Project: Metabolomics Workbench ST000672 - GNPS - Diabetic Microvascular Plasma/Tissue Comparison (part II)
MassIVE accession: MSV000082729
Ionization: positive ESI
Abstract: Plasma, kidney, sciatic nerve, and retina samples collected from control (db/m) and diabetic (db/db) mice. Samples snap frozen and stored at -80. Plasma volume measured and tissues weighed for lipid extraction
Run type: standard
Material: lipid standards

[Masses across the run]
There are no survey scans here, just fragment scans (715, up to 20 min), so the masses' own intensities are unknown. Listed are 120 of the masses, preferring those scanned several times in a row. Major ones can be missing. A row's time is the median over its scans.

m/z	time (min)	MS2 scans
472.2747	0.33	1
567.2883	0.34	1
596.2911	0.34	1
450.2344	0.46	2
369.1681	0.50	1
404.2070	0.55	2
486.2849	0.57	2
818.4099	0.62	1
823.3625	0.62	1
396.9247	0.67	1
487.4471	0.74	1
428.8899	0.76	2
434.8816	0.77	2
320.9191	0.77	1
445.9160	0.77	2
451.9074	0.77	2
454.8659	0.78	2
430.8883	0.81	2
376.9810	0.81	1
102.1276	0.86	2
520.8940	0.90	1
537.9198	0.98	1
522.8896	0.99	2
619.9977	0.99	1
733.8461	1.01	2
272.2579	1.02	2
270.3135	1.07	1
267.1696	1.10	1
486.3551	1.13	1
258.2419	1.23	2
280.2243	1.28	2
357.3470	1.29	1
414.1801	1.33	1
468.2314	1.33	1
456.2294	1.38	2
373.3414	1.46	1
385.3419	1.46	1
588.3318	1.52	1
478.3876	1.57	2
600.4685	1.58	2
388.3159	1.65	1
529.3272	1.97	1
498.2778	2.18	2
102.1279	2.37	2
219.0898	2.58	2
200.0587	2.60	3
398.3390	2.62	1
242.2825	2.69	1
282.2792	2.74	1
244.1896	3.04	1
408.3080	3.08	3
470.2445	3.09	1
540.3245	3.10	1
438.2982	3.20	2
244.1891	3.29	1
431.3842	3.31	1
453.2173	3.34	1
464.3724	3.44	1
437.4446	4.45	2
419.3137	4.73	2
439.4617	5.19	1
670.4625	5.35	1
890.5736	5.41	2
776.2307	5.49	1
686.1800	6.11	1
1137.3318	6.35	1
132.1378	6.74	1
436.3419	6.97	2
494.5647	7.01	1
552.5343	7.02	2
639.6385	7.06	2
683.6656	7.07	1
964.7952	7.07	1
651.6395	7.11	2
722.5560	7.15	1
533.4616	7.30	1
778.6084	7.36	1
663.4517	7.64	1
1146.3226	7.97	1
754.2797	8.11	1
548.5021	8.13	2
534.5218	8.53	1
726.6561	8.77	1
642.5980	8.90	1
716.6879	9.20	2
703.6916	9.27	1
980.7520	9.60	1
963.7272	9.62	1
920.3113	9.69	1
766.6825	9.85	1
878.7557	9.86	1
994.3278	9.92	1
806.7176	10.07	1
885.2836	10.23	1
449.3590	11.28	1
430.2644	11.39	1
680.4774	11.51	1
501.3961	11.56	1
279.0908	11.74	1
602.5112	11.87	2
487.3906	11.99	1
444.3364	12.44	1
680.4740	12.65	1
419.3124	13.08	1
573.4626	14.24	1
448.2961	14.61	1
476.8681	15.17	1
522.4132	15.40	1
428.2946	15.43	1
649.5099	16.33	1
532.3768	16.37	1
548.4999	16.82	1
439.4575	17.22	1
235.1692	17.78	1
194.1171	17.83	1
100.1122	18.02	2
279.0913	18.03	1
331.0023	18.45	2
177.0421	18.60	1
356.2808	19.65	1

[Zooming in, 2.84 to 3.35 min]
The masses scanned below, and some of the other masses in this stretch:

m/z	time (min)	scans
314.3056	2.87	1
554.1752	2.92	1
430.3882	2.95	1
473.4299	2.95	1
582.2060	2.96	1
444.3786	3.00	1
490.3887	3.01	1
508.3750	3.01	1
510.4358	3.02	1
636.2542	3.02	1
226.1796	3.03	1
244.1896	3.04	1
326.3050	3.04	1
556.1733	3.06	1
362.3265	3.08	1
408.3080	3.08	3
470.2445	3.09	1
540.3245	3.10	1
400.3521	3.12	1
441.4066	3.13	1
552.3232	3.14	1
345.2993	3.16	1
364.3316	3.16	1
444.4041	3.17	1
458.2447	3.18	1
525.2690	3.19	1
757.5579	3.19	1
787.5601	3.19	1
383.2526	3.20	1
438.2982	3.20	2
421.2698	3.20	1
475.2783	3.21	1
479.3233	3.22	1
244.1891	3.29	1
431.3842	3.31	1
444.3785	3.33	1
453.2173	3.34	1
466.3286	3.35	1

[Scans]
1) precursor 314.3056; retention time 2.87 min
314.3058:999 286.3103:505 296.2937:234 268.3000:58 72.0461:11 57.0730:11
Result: Ion C19H40NO2+, likely [M+H]+ of C19H39NO2; structure open. Confidence 0.82.
Assigned peaks: m/z 314.3058 C19H40NO2+ precursor; m/z 296.2937 C19H38NO+ loss of H2O; m/z 286.3103 C18H40NO+ loss of CO; m/z 268.3000 C18H38N+ loss of CH2O2

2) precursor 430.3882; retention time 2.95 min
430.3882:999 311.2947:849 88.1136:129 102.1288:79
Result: Best ion formula, uncertain: C25H52NO4+. This scan alone may not settle the call. Confidence 0.72.
Assigned peaks: m/z 430.3882 C25H52NO4+ precursor; m/z 311.2947 C20H39O2+; m/z 102.1288 C6H16N+; m/z 88.1136 C5H14N+

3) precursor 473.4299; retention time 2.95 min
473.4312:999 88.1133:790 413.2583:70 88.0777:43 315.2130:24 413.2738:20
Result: Low-mass fragments fit 88.1133 C5H14N+. Ranked ion formulas (unconfirmed): C27H57N2O4+ 0.20. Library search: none.

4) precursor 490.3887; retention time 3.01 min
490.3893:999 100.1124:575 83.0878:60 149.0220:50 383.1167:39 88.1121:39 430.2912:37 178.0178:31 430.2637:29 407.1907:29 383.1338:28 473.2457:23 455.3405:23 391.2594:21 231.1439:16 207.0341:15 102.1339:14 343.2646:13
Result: Ion C30H52NO4+, likely [M+H]+ of C30H51NO4; structure open. Confidence 0.73. Class: Steroids and steroid derivatives. This scan alone may not settle the call.
Assigned peaks: m/z 490.3893 C30H52NO4+ precursor; m/z 149.0220 C8H5O3+; m/z 100.1124 C6H14N+; m/z 88.1121 C5H14N+

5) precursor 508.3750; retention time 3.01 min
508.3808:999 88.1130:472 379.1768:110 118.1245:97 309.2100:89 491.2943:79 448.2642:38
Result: Best ion formula, uncertain: C26H55NO6P+. This scan alone may not settle the call. Confidence 0.75.
Assigned peaks: m/z 508.3808 C26H55NO6P+ precursor; m/z 88.1130 C5H14N+
Chance of each structure for C26H54NO6P [M+H]+: 9% CCCCCCCCCCCCCCCCCC1OCC(COP(=O)([O-])OCC[N+](C)(C)C)O1; 3% 2-acetyloxynonadecyl 2-(trimethylazaniumyl)ethyl phosphate, CCCCCCCCCCCCCCCCCC(COP(=O)([O-])OCC[N+](C)(C)C)OC(C)=O; 88% other

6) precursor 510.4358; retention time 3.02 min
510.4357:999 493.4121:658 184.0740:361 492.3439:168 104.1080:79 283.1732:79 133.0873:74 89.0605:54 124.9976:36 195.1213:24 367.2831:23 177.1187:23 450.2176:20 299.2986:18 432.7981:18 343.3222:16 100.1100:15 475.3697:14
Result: Neutral losses: NH3 to 493.4121. Low-mass fragments fit 104.1080 C5H14NO+, 89.0605 C4H9O2+. No formula scored well. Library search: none.

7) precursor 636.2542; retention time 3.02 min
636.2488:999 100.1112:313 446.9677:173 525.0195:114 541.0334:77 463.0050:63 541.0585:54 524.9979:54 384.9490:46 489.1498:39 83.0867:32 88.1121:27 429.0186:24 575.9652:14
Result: Low-mass fragments fit 100.1112 C6H14N+, 88.1121 C5H14N+, 83.0867 C6H11+. No formula scored well. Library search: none.

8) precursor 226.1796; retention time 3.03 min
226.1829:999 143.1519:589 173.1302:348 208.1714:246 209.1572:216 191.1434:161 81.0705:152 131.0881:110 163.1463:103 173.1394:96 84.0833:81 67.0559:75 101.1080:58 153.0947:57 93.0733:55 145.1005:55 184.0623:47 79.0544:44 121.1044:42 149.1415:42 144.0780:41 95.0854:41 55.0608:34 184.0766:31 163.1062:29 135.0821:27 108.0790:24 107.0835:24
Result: Neutral losses: H2O + NH3 to 191.1434. Low-mass fragments fit 81.0705 C6H9+, 79.0544 C6H7+. No formula scored well. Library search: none.

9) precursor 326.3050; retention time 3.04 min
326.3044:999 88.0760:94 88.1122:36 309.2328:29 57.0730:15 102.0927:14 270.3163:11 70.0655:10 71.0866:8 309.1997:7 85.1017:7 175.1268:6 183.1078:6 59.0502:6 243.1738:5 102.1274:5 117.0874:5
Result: Ion C20H40NO2+, likely [M+H]+ of C20H39NO2; structure open. Confidence 0.79.
Assigned peaks: m/z 326.3044 C20H40NO2+ precursor; m/z 270.3163 C18H40N+ loss of C2O2; m/z 102.1274 C6H16N+; m/z 102.0927 C5H12NO+; m/z 88.1122 C5H14N+; m/z 88.0760 C4H10NO+; m/z 85.1017 C6H13+; m/z 71.0866 C5H11+; m/z 70.0655 C4H8N+; m/z 59.0502 C3H7O+
Chance of each structure for C20H39NO2 [M+H]+: 19% 1-morpholin-4-ylhexadecan-1-one, CCCCCCCCCCCCCCCC(=O)N1CCOCC1; 81% other

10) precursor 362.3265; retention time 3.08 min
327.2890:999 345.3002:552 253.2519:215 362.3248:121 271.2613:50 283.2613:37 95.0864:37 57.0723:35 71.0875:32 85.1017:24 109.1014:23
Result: Probably MG 17:0, C20H40O4, as [M+NH4]+. Confidence 0.83.
Assigned peaks: m/z 362.3248 C20H44NO4+ precursor; m/z 345.3002 C20H41O4+ loss of NH3; m/z 327.2890 C20H39O3+ loss of H2O + NH3; m/z 271.2613 C17H35O2+ loss of C3H9NO2; m/z 253.2519 C17H33O+

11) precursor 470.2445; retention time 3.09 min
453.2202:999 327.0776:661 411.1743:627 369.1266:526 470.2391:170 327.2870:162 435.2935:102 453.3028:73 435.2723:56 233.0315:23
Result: Ion C27H37NO4P+, likely [M+NH4]+ of C27H33O4P; structure open. Confidence 0.86.
Assigned peaks: m/z 453.2202 C27H34O4P+ loss of NH3; m/z 411.1743 C24H28O4P+ loss of C3H9N; m/z 369.1266 C21H22O4P+; m/z 327.0776 C18H16O4P+

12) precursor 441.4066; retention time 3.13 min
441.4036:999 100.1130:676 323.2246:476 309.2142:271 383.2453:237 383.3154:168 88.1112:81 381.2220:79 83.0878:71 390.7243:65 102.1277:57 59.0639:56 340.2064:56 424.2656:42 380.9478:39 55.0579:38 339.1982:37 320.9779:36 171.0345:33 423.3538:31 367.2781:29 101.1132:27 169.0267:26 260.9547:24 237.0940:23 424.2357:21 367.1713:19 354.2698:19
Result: Low-mass fragments fit 102.1277 C6H16N+, 100.1130 C6H14N+, 88.1112 C5H14N+. No formula scored well. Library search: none.

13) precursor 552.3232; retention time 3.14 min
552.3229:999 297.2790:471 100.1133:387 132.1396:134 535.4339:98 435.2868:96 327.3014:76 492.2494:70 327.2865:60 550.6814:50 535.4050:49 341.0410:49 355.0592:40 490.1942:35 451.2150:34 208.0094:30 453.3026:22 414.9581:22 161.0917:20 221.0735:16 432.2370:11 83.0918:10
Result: Low-mass fragments fit 132.1396 C7H18NO+, 100.1133 C6H14N+. No formula scored well. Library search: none.

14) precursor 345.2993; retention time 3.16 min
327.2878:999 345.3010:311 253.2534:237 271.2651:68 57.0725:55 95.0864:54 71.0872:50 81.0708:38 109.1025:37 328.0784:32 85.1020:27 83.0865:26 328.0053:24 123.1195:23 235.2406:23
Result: Appears at about the same time as scan 10, and together they fit one molecule, C20H40O4, as [M+NH4]+ there and [M+H]+ here. A weak lead: MG 17:0, C20H40O4, [M+H]+. Confidence 0.62.
Assigned peaks: m/z 345.3010 C20H41O4+ precursor; m/z 327.2878 C20H39O3+ loss of H2O; m/z 271.2651 C17H35O2+ loss of C3H6O2; m/z 253.2534 C17H33O+ loss of C3H8O3; m/z 95.0864 C7H11+; m/z 71.0872 C5H11+

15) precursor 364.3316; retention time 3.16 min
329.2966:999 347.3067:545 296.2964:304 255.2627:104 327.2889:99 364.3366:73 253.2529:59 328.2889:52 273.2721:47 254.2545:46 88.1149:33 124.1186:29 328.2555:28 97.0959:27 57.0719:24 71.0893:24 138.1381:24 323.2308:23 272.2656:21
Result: Best ion formula, uncertain: C20H47NO2P+. Another ion of the same compound would help confirm this. Confidence 0.58.
Assigned peaks: m/z 364.3366 C20H47NO2P+ precursor; m/z 347.3067 C20H44O2P+ loss of NH3

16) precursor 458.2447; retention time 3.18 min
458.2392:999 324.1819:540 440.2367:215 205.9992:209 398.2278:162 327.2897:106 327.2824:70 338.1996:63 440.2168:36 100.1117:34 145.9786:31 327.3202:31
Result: Neutral losses: H2O to 440.2367, C2H4O2 to 398.2278. Low-mass fragments fit 100.1117 C6H14N+. No formula scored well. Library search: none.

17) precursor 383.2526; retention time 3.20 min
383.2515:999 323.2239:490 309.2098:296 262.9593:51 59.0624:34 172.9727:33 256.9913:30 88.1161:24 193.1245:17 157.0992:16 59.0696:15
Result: No formula scored well. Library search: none.

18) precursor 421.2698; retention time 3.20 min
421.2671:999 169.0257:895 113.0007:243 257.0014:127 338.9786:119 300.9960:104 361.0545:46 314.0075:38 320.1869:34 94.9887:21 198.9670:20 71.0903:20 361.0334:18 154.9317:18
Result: Ranked ion formulas (unconfirmed): C21H42O6P+ 0.22. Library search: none.

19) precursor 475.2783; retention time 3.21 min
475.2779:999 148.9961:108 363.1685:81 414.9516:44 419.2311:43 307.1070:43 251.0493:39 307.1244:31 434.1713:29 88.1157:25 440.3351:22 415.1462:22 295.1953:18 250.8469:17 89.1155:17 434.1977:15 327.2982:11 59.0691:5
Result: Best ion formula, uncertain: C22H45NaO7P+. Another ion of the same compound would help confirm this.

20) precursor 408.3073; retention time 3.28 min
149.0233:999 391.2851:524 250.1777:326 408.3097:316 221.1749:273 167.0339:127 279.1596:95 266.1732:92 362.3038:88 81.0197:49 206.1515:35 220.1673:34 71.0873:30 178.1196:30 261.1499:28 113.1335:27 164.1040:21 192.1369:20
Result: Ion formula C24H42NO4+; adduct and structure open. Confidence 0.99. Class: Benzene and substituted derivatives.
Assigned peaks: m/z 408.3097 C24H42NO4+ precursor; m/z 391.2851 C24H39O4+ loss of NH3; m/z 362.3038 C23H40NO2+ loss of CH2O2; m/z 279.1596 C16H23O4+; m/z 266.1732 C15H24NO3+; m/z 250.1777 C15H24NO2+; m/z 221.1749 C11H25O4+; m/z 167.0339 C8H7O4+; m/z 149.0233 C8H5O3+

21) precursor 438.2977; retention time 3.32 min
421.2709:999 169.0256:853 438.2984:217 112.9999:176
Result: Neutral losses: NH3 to 421.2709. Ranked ion formulas (unconfirmed): C21H45NO6P+ 0.67. If C21H45NO6P+: peaks explained: 421.2709 C21H42O6P+, 169.0256 C4H10O5P+, 112.9999 CH6O4P+. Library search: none.

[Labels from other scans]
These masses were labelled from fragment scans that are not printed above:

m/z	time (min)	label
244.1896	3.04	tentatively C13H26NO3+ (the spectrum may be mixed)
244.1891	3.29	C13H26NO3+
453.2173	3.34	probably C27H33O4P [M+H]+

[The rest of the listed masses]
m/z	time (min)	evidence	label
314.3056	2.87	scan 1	probably C19H39NO2 [M+H]+
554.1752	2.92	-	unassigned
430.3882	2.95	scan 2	tentatively C25H52NO4+
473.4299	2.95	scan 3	unassigned
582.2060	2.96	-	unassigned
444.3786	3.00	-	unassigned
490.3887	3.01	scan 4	probably C30H51NO4 [M+H]+
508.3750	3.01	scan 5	tentatively C26H55NO6P+
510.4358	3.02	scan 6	unassigned
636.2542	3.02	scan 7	unassigned
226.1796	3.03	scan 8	unassigned
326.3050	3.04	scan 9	probably C20H39NO2 [M+H]+
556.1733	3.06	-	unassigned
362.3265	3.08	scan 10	likely MG 17:0, C20H40O4 [M+NH4]+
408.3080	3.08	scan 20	C24H42NO4+
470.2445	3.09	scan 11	probably C27H33O4P [M+NH4]+
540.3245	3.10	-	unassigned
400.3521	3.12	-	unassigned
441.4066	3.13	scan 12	unassigned
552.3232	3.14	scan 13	unassigned
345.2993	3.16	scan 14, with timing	probably [M+H]+ of the molecule that gives 362.3265 (likely MG 17:0)
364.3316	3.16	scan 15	tentatively C20H47NO2P+
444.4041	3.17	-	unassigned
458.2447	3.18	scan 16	unassigned
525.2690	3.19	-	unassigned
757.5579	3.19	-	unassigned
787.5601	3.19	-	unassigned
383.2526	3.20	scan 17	unassigned
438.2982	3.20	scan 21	unassigned
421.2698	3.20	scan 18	unassigned
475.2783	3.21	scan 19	tentatively C22H45NaO7P+
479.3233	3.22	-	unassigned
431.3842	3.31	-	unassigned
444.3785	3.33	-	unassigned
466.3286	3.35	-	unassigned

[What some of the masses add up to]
- At 3.08 min, 2 masses probably come from one molecule, likely MG 17:0 (C20H40O4): 362.3265 [M+NH4]+ and 345.2993 [M+H]+.